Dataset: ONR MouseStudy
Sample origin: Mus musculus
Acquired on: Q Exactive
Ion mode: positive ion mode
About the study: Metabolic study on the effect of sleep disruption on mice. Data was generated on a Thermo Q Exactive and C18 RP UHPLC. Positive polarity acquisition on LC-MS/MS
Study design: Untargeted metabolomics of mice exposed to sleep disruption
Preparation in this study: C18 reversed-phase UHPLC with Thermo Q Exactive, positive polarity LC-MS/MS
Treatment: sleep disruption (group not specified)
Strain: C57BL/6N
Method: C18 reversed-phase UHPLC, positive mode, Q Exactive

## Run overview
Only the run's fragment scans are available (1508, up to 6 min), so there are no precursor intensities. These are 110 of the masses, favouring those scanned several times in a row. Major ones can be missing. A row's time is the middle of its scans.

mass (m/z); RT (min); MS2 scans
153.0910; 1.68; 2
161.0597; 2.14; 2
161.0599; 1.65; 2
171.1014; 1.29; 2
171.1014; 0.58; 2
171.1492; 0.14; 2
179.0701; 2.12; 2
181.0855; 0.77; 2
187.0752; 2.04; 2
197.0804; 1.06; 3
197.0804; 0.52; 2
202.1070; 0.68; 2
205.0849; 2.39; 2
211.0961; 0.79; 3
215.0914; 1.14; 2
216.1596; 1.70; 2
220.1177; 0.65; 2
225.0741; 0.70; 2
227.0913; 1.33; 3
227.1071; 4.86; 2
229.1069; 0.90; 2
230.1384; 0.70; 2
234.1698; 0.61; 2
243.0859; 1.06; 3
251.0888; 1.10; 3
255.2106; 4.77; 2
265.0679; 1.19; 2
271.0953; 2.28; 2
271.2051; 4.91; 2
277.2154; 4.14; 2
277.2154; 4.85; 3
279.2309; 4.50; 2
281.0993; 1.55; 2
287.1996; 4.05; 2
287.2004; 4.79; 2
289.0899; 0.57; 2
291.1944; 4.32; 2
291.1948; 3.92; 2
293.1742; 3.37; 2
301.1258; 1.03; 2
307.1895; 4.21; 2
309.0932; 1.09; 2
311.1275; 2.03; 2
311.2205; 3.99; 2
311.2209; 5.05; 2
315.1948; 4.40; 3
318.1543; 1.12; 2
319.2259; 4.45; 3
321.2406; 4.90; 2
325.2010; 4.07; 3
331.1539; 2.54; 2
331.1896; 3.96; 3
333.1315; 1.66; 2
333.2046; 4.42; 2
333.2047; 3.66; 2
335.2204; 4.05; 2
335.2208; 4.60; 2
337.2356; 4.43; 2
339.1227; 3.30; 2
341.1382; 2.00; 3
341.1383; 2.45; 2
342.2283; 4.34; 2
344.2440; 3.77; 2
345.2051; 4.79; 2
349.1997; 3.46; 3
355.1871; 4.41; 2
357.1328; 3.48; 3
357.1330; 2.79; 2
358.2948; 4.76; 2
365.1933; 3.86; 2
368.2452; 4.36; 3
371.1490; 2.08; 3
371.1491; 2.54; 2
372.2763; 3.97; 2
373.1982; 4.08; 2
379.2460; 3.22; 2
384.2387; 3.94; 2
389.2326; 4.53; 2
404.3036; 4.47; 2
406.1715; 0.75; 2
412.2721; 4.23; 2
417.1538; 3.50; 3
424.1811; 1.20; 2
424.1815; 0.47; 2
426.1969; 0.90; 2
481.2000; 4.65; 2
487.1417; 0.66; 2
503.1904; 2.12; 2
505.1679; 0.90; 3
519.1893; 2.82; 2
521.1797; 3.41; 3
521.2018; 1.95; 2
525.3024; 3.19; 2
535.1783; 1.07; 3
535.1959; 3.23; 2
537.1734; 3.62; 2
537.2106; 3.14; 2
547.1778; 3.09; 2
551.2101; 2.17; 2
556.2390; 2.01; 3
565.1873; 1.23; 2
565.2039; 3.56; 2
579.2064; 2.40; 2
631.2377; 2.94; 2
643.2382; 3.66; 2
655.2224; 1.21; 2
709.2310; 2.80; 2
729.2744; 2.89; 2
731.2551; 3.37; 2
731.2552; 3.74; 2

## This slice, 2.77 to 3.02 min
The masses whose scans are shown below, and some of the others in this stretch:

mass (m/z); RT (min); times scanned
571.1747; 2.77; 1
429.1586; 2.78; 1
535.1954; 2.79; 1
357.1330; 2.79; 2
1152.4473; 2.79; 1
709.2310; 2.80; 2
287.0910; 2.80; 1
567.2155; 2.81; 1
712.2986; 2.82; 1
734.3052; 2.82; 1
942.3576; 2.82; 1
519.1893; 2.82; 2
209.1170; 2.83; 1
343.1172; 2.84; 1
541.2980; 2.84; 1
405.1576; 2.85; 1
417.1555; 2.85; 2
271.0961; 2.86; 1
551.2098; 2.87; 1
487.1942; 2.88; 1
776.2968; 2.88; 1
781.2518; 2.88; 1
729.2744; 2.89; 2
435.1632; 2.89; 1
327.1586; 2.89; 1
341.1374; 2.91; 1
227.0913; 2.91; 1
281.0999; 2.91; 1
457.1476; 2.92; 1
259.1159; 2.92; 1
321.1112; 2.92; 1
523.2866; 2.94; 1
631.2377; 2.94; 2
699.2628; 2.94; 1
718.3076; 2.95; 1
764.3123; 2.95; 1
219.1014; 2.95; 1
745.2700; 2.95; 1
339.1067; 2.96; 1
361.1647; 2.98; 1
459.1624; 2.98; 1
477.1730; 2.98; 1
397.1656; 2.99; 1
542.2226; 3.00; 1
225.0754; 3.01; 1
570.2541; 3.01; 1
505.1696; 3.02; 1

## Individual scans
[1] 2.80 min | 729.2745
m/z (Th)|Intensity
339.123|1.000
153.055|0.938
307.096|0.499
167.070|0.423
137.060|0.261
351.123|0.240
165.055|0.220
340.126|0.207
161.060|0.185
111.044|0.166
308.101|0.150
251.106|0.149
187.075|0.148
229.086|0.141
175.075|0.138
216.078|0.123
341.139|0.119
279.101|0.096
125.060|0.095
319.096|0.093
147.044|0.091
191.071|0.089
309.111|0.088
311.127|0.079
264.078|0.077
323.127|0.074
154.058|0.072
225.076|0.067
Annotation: Ion formula C37H45O15+; adduct and structure open.
Peaks:
351.123: C21H19O5+
341.139: C20H21O5+
339.123: C20H19O5+
323.127: C20H19O4+
319.096: C20H15O4+
311.127: C19H19O4+
309.111: C19H17O4+
307.096: C19H15O4+
279.101: C18H15O3+
251.106: C17H15O2+
229.086: C14H13O3+
225.076: C11H13O5+
216.078: C13H12O3+•
191.071: C11H11O3+
187.075: C12H11O2+
175.075: C11H11O2+
167.070: C9H11O3+
165.055: C9H9O3+
161.060: C10H9O2+
153.055: C8H9O3+
147.044: C9H7O2+
125.060: C7H9O2+
111.044: C6H7O2+

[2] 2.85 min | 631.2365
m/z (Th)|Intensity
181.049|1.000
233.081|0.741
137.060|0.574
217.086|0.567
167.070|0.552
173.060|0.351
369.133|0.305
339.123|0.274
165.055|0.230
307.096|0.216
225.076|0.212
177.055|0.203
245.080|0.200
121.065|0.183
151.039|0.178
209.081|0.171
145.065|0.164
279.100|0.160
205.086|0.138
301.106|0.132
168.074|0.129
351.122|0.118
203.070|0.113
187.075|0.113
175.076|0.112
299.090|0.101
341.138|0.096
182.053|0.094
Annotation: Ion C32H39O13+, likely [M+H]+ of C32H38O13; structure open. Class: Furanoid lignans.
Peaks:
369.133: C21H21O6+
351.122: C21H19O5+
341.138: C20H21O5+
339.123: C20H19O5+
307.096: C19H15O4+
301.106: C17H17O5+
299.090: C17H15O5+
279.100: C18H15O3+
245.080: C14H13O4+
233.081: C13H13O4+
225.076: C11H13O5+
217.086: C13H13O3+
209.081: C11H13O4+
205.086: C12H13O3+
203.070: C12H11O3+
187.075: C12H11O2+
181.049: C9H9O4+
177.055: C10H9O3+
175.076: C11H11O2+
173.060: C11H9O2+
167.070: C9H11O3+
165.055: C9H9O3+
151.039: C8H7O3+
145.065: C10H9O+

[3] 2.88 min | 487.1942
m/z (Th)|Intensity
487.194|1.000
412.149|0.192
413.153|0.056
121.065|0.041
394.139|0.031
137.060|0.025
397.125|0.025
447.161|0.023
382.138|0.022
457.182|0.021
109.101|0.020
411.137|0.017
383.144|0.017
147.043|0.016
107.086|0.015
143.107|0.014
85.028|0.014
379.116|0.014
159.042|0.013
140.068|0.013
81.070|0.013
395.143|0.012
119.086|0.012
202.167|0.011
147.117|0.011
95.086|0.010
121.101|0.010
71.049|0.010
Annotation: Best ion formula, uncertain: C24H32NaO9+.
Possible structures for C24H32O9 [M+Na]+ (probability):
COc1cc(C2Oc3c(OC)cc(CCCO)cc3C2CO)cc(OC)c1OC(CO)CO 19%
COc1cc(C2Oc3c(OC)cc(CCCO)cc3C2CO)cc(CO)c1OC(CO)CO 4%
something else 77%
Peaks:
487.194: precursor
457.182: C23H30NaO8+
447.161: C21H28NaO9+
397.125: C20H22NaO7+
383.144: C20H24NaO6+
382.138: C20H23NaO6+•
159.042: C8H8NaO2+
147.117: C11H15+
147.043: C9H7O2+
143.107: C8H15O2+
121.101: C9H13+
119.086: C9H11+
109.101: C8H13+
107.086: C8H11+
95.086: C7H11+
85.028: C4H5O2+
81.070: C6H9+
71.049: C4H7O+

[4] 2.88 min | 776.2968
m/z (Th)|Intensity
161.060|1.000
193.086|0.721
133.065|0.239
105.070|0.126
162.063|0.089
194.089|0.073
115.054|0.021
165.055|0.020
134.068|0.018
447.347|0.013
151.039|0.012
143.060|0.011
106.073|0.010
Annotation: Best ion formula, uncertain: C34H50NO19+.
Peaks:
193.086: C11H13O3+
161.060: C10H9O2+
133.065: C9H9O+
105.070: C8H9+

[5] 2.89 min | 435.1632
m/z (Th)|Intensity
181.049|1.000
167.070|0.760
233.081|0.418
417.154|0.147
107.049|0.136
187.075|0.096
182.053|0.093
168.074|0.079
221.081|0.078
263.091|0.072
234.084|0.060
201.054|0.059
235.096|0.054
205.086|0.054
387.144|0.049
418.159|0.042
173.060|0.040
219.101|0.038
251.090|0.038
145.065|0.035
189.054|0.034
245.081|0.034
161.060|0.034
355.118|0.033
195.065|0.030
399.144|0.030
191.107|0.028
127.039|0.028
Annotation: Ion C22H27O9+, likely [M+H]+ of C22H26O9; structure open. Class: Furanoid lignans.
Possible structures for C22H26O9 [M+H]+ (probability):
Ciwujiatone, COc1cc(C(=O)C2COC(c3cc(OC)c(O)c(OC)c3)C2CO)cc(OC)c1O 45%
COc1cc(C2OCC3C2COC3(O)c2cc(OC)c(O)c(OC)c2)cc(OC)c1O (in silico) 3%
something else 52%
Peaks:
417.154: C22H25O8+
387.144: C21H23O7+
263.091: C14H15O5+
235.096: C13H15O4+
233.081: C13H13O4+
221.081: C12H13O4+
205.086: C12H13O3+
201.054: C12H9O3+
187.075: C12H11O2+
181.049: C9H9O4+
173.060: C11H9O2+
167.070: C9H11O3+
107.049: C7H7O+

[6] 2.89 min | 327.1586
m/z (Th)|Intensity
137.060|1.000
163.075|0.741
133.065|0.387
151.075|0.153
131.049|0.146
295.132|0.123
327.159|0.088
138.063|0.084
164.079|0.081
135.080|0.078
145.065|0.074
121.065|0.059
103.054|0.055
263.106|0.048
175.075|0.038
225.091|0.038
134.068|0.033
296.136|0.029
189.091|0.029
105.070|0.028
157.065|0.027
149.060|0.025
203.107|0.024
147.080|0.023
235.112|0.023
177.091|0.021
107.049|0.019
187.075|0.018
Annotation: Ion formula C20H23O4+; adduct and structure open.
Peaks:
327.159: precursor
295.132: C19H19O3+
263.106: C18H15O2+
163.075: C10H11O2+
151.075: C9H11O2+
145.065: C10H9O+
135.080: C9H11O+
133.065: C9H9O+
131.049: C9H7O+
103.054: C8H7+

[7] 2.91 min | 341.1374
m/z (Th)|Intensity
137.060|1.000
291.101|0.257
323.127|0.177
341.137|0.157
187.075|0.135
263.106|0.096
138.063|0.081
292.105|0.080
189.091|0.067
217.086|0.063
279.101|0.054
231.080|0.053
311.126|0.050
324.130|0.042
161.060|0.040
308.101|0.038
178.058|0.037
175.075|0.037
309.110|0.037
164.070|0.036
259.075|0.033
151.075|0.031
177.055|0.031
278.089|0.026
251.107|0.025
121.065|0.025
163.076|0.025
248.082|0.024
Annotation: Ion formula C20H21O5+; adduct and structure open. Possibly formed in the source.
Peaks:
341.137: precursor
323.127: C20H19O4+
311.126: C19H19O4+
291.101: C19H15O3+
279.101: C18H15O3+
263.106: C18H15O2+
231.080: C17H11O+
217.086: C13H13O3+
189.091: C12H13O2+
187.075: C12H11O2+

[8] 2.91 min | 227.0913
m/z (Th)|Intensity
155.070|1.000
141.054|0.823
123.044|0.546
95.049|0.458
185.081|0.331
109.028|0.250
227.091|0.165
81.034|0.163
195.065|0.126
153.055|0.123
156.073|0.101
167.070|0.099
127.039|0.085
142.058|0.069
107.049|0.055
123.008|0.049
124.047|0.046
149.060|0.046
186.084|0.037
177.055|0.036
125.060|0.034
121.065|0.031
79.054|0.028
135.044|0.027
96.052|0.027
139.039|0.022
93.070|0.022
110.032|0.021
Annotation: Ion formula C11H15O5+; adduct and structure open.
Peaks:
227.091: precursor
195.065: C10H11O4+
185.081: C9H13O4+
167.070: C9H11O3+
155.070: C8H11O3+
153.055: C8H9O3+
149.060: C9H9O2+
141.054: C7H9O3+
127.039: C6H7O3+
123.044: C7H7O2+
109.028: C6H5O2+
107.049: C7H7O+
95.049: C6H7O+
81.034: C5H5O+

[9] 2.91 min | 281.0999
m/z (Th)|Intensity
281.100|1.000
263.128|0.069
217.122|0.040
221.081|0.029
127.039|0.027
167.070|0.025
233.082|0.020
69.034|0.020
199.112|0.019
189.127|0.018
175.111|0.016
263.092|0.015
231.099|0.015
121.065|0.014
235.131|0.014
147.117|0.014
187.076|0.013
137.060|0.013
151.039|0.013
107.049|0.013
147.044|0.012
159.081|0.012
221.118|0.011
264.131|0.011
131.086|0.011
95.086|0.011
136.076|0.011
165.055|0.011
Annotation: Ion C12H18NaO6+, likely [M+Na]+ of C12H18O6; structure open.
Peaks:
281.100: precursor
221.081: C12H13O4+
187.076: C12H11O2+
167.070: C9H11O3+
165.055: C9H9O3+
159.081: C11H11O+
151.039: C8H7O3+
147.044: C9H7O2+
131.086: C10H11+
127.039: C6H7O3+
107.049: C7H7O+
95.086: C7H11+
69.034: C4H5O+

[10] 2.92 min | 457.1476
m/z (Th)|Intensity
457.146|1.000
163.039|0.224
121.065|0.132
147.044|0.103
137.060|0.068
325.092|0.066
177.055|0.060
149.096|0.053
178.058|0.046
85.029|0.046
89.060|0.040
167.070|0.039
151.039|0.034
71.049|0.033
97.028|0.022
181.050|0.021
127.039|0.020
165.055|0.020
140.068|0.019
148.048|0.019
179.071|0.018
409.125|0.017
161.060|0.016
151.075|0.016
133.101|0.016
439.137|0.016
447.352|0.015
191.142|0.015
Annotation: Elutes with scan 5, and together they fit one molecule, C22H26O9, as [M+H]+ there and [M+Na]+ here. Tentatively Ciwujiatone, COc1cc(C(=O)C2COC(c3cc(OC)c(O)c(OC)c3)C2CO)cc(OC)c1O or a related isomer (C22H26O9, [M+Na]+). Class: Furanoid lignans. This ion alone may not settle the call.
Peaks:
457.146: precursor
439.137: C22H24NaO8+
409.125: C21H22NaO7+
325.092: C15H17O8+
191.142: C13H19O+
181.050: C9H9O4+
179.071: C10H11O3+
177.055: C10H9O3+
167.070: C9H11O3+
165.055: C9H9O3+
163.039: C9H7O3+
161.060: C10H9O2+
151.075: C9H11O2+
151.039: C8H7O3+
149.096: C10H13O+
147.044: C9H7O2+
133.101: C10H13+
127.039: C6H7O3+
97.028: C5H5O2+
89.060: C4H9O2+
85.029: C4H5O2+
71.049: C4H7O+

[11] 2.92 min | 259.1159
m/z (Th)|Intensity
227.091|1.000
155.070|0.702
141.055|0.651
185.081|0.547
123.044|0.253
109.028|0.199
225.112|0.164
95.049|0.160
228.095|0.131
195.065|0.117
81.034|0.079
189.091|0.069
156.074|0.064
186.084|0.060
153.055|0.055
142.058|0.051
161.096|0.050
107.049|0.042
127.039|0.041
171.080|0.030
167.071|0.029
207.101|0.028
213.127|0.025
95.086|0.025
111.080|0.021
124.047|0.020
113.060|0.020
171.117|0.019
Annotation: Appears at about the same time as scan 9, and the two masses fit one molecule, C12H18O6, as [M+Na]+ there and [M+H]+ here. That would make the ion C12H19O6+.
Peaks:
227.091: C11H15O5+
195.065: C10H11O4+
185.081: C9H13O4+
161.096: C11H13O+
155.070: C8H11O3+
153.055: C8H9O3+
141.055: C7H9O3+
127.039: C6H7O3+
123.044: C7H7O2+
109.028: C6H5O2+
107.049: C7H7O+
95.049: C6H7O+
81.034: C5H5O+

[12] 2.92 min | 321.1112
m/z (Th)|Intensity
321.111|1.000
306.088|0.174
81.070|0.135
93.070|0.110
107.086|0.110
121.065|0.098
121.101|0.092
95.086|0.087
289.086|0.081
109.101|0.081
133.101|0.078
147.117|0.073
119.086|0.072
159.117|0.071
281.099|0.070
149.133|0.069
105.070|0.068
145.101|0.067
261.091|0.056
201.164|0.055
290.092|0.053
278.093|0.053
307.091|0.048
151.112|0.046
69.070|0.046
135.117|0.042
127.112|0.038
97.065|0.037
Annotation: Ion C13H17N6O2S+, likely [M+H]+ of C13H16N6O2S; structure open. Class: Benzene and substituted derivatives. This scan alone may not settle the call.
Possible structures for C13H16N6O2S [M+H]+ (probability):
Cc1cc(C)nc(NC(N)=NS(=O)(=O)c2ccc(N)cc2)n1 (in silico) 18%
something else 82%
Peaks:
321.111: precursor
306.088: C12H14N6O2S+•
289.086: C12H13N6OS+
278.093: C11H14N6OS+•
261.091: C11H13N6S+
121.101: C9H13+
119.086: C9H11+
109.101: C8H13+
107.086: C8H11+
105.070: C8H9+
97.065: C6H9O+
95.086: C7H11+
93.070: C7H9+
81.070: C6H9+
69.070: C5H9+

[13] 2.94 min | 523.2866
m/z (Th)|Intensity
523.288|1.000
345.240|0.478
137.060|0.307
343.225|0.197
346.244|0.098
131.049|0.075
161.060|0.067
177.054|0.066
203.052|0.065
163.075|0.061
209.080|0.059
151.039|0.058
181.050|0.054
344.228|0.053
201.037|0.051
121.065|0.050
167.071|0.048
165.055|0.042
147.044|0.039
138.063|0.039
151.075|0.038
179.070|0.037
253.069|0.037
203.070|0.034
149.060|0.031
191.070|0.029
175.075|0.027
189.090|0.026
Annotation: Ion C26H44NaO9+, likely [M+Na]+ of C26H44O9; structure open.
Peaks:
523.288: precursor
343.225: C20H32NaO3+
253.069: C10H14NaO6+
209.080: C11H13O4+
203.070: C12H11O3+
203.052: C6H12NaO6+
201.037: C6H10NaO6+
191.070: C11H11O3+
189.090: C12H13O2+
181.050: C9H9O4+
179.070: C10H11O3+
177.054: C10H9O3+
175.075: C11H11O2+
167.071: C9H11O3+
165.055: C9H9O3+
163.075: C10H11O2+
161.060: C10H9O2+
151.075: C9H11O2+
151.039: C8H7O3+
149.060: C9H9O2+
147.044: C9H7O2+
131.049: C9H7O+

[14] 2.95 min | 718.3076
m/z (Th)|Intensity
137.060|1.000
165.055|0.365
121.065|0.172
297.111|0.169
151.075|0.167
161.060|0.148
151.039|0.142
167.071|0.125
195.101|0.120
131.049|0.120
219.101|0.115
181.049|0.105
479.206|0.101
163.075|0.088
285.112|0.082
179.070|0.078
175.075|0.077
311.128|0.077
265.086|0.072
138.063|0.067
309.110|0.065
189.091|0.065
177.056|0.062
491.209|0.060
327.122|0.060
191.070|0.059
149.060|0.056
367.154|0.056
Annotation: Ion C36H48NO14+, likely [M+NH4]+ of C36H44O14; structure open.
Peaks:
491.209: C22H35O12+
479.206: C28H31O7+
367.154: C22H23O5+
327.122: C19H19O5+
311.128: C19H19O4+
297.111: C18H17O4+
285.112: C17H17O4+
265.086: C17H13O3+
219.101: C13H15O3+
195.101: C11H15O3+
191.070: C11H11O3+
189.091: C12H13O2+
181.049: C9H9O4+
179.070: C10H11O3+
175.075: C11H11O2+
167.071: C9H11O3+
165.055: C9H9O3+
163.075: C10H11O2+
161.060: C10H9O2+
151.075: C9H11O2+
151.039: C8H7O3+
149.060: C9H9O2+
131.049: C9H7O+

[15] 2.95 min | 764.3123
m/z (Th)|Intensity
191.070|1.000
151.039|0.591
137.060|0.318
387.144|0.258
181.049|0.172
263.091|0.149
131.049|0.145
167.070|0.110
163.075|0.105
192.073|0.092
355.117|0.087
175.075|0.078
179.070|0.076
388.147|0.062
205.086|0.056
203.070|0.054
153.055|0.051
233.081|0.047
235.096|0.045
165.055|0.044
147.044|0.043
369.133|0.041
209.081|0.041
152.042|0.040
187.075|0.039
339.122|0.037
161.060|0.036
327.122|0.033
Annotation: Ion C37H50NO16+, likely [M+NH4]+ of C37H46O16; structure open. Class: Lignan glycosides.
Peaks:
387.144: C21H23O7+
369.133: C21H21O6+
355.117: C20H19O6+
263.091: C14H15O5+
235.096: C13H15O4+
233.081: C13H13O4+
209.081: C11H13O4+
205.086: C12H13O3+
203.070: C12H11O3+
191.070: C11H11O3+
181.049: C9H9O4+
179.070: C10H11O3+
175.075: C11H11O2+
167.070: C9H11O3+
165.055: C9H9O3+
163.075: C10H11O2+
153.055: C8H9O3+
151.039: C8H7O3+
147.044: C9H7O2+
131.049: C9H7O+

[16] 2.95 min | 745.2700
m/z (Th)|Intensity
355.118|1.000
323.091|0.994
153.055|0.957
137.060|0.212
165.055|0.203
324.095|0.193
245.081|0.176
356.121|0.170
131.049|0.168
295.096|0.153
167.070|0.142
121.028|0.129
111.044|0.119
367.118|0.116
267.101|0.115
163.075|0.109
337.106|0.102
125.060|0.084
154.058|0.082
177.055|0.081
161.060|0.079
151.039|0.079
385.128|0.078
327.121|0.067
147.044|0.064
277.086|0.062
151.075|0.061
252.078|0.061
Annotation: Ion formula C37H45O16+; adduct and structure open.
Peaks:
385.128: C21H21O7+
367.118: C21H19O6+
355.118: C20H19O6+
337.106: C20H17O5+
327.121: C19H19O5+
323.091: C19H15O5+
295.096: C18H15O4+
277.086: C18H13O3+
267.101: C17H15O3+
245.081: C14H13O4+
177.055: C10H9O3+
167.070: C9H11O3+
165.055: C9H9O3+
163.075: C10H11O2+
161.060: C10H9O2+
153.055: C8H9O3+
151.075: C9H11O2+
151.039: C8H7O3+
147.044: C9H7O2+
131.049: C9H7O+
125.060: C7H9O2+
121.028: C7H5O2+
111.044: C6H7O2+

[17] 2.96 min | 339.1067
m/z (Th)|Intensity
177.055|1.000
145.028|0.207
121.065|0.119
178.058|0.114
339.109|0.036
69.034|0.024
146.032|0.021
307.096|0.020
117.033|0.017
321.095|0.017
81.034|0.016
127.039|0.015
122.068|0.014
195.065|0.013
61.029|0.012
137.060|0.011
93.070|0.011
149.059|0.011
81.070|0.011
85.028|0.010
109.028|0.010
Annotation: Ion formula C16H19O8+; adduct and structure open. Class: Cinnamic acids and derivatives.
Peaks:
339.109: precursor
177.055: C10H9O3+
145.028: C9H5O2+

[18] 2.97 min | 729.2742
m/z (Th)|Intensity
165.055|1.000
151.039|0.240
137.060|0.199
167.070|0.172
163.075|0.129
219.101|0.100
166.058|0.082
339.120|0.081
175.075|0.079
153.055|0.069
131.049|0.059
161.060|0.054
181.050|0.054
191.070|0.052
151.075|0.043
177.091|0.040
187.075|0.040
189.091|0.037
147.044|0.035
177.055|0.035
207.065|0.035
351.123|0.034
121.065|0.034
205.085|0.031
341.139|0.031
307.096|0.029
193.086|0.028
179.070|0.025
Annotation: Best ion formula, uncertain: C37H45O15+. This scan alone may not settle the call.
Peaks:
339.120: C20H19O5+
219.101: C13H15O3+
191.070: C11H11O3+
181.050: C9H9O4+
177.091: C11H13O2+
175.075: C11H11O2+
167.070: C9H11O3+
165.055: C9H9O3+
163.075: C10H11O2+
161.060: C10H9O2+
153.055: C8H9O3+
151.075: C9H11O2+
151.039: C8H7O3+
131.049: C9H7O+

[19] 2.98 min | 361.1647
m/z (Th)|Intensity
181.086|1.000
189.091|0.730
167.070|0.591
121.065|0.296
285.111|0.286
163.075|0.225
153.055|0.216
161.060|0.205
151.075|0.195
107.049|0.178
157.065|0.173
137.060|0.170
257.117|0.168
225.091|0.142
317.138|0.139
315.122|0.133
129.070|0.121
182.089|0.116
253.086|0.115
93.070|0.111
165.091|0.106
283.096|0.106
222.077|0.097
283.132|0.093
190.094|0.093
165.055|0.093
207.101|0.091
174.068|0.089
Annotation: Ion formula C20H25O6+; adduct and structure open.
Peaks:
317.138: C18H21O5+
315.122: C18H19O5+
285.111: C17H17O4+
283.132: C18H19O3+
283.096: C17H15O4+
257.117: C16H17O3+
225.091: C15H13O2+
207.101: C12H15O3+
189.091: C12H13O2+
181.086: C10H13O3+
167.070: C9H11O3+
165.091: C10H13O2+
165.055: C9H9O3+
163.075: C10H11O2+
161.060: C10H9O2+
157.065: C11H9O+
153.055: C8H9O3+
151.075: C9H11O2+
129.070: C10H9+
107.049: C7H7O+
93.070: C7H9+

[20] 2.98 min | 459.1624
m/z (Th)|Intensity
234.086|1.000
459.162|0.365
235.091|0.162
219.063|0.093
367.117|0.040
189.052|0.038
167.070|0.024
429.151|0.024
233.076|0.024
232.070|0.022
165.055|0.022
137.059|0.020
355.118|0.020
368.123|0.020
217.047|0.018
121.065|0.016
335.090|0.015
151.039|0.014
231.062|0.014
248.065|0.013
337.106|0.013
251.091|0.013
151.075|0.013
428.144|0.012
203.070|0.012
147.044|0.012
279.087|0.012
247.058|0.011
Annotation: Ion C22H28NaO9+, likely [M+Na]+ of C22H28O9; structure open.
Possible structures for C22H28O9 [M+Na]+ (probability):
COc1cc(C(=O)C(CO)Oc2c(OC)cc(CCCO)cc2OC)cc(OC)c1O (in silico) 17%
something else 83%
Peaks:
459.162: precursor
234.086: C11H15NaO4+•
219.063: C10H12NaO4+

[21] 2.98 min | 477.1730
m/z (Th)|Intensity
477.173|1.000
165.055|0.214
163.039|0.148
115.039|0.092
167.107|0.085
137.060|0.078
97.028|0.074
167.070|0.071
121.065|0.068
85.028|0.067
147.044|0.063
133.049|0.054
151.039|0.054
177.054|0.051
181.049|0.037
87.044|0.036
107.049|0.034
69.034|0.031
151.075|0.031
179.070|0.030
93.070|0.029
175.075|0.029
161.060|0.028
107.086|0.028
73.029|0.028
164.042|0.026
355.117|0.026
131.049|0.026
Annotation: Best ion formula, uncertain: C22H30NaO10+. This ion alone may not settle the call.
Peaks:
477.173: precursor
181.049: C9H9O4+
179.070: C10H11O3+
177.054: C10H9O3+
175.075: C11H11O2+
167.107: C10H15O2+
167.070: C9H11O3+
165.055: C9H9O3+
163.039: C9H7O3+
161.060: C10H9O2+
151.075: C9H11O2+
151.039: C8H7O3+
147.044: C9H7O2+
133.049: C5H9O4+
131.049: C9H7O+
115.039: C5H7O3+
107.086: C8H11+
107.049: C7H7O+
97.028: C5H5O2+
93.070: C7H9+
87.044: C4H7O2+
85.028: C4H5O2+
73.029: C3H5O2+
69.034: C4H5O+

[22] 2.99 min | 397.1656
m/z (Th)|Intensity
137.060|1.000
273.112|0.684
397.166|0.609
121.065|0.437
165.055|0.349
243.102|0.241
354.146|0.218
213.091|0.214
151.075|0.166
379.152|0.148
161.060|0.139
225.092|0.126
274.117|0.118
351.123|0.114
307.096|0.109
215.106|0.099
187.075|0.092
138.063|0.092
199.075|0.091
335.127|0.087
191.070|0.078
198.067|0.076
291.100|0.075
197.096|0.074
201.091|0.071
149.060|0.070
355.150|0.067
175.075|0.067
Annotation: Ion formula C23H25O6+; adduct and structure open.
Peaks:
397.166: precursor
379.152: C23H23O5+
354.146: C21H22O5+•
351.123: C21H19O5+
335.127: C21H19O4+
307.096: C19H15O4+
291.100: C19H15O3+
273.112: C16H17O4+
243.102: C15H15O3+
225.092: C15H13O2+
215.106: C14H15O2+
213.091: C14H13O2+
201.091: C13H13O2+
199.075: C13H11O2+
197.096: C14H13O+
191.070: C11H11O3+
187.075: C12H11O2+
175.075: C11H11O2+
165.055: C9H9O3+
161.060: C10H9O2+
151.075: C9H11O2+
149.060: C9H9O2+

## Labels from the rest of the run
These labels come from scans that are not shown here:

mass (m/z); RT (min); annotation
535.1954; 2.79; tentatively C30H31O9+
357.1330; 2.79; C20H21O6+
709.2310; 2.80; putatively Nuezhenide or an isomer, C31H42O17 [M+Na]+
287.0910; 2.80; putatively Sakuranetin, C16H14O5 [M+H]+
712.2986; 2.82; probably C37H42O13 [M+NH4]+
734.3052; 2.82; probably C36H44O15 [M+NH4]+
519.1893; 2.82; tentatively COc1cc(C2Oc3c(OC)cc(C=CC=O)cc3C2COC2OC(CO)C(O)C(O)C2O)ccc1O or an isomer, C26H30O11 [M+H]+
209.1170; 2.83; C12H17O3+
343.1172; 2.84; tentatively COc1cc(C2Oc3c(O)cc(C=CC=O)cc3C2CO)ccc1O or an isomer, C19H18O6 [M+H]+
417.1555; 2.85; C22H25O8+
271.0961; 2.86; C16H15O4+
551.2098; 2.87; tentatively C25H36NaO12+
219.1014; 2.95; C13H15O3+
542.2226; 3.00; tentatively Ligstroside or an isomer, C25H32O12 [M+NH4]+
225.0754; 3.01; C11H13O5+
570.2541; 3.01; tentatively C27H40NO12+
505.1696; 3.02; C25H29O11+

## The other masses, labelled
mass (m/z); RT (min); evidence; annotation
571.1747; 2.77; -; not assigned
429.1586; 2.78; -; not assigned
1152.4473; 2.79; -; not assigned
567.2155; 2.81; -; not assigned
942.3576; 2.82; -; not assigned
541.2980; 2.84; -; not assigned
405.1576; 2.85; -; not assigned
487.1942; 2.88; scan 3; tentatively C24H32NaO9+
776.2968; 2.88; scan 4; tentatively C34H50NO19+
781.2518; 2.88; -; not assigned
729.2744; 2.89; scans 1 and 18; C37H45O15+
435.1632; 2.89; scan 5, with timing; probably [M+H]+ of the molecule that gives 457.1476 (tentatively Ciwujiatone or an isomer)
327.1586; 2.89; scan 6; C20H23O4+
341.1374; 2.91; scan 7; C20H21O5+
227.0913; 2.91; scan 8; C11H15O5+
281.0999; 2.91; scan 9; probably C12H18O6 [M+Na]+
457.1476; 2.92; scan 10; tentatively Ciwujiatone or an isomer, C22H26O9 [M+Na]+
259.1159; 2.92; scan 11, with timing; probably [M+H]+ of the molecule that gives 281.0999 (C12H18O6)
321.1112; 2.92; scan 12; probably C13H16N6O2S [M+H]+
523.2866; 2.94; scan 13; probably C26H44O9 [M+Na]+
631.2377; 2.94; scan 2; probably C32H38O13 [M+H]+
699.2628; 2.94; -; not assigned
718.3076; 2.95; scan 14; probably C36H44O14 [M+NH4]+
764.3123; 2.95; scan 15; probably C37H46O16 [M+NH4]+
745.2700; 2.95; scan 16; C37H45O16+
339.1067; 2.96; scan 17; C16H19O8+
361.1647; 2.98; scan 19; C20H25O6+
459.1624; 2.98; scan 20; probably C22H28O9 [M+Na]+
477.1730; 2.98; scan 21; tentatively C22H30NaO10+
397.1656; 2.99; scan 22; C23H25O6+

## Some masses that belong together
- At 2.91 min, 2 masses probably come from one molecule, C12H18O6: 281.0999 [M+Na]+ and 259.1159 [M+H]+.
- At 2.92 min, 2 masses probably come from one molecule, tentatively Ciwujiatone or an isomer (C22H26O9): 457.1476 [M+Na]+ and 435.1632 [M+H]+.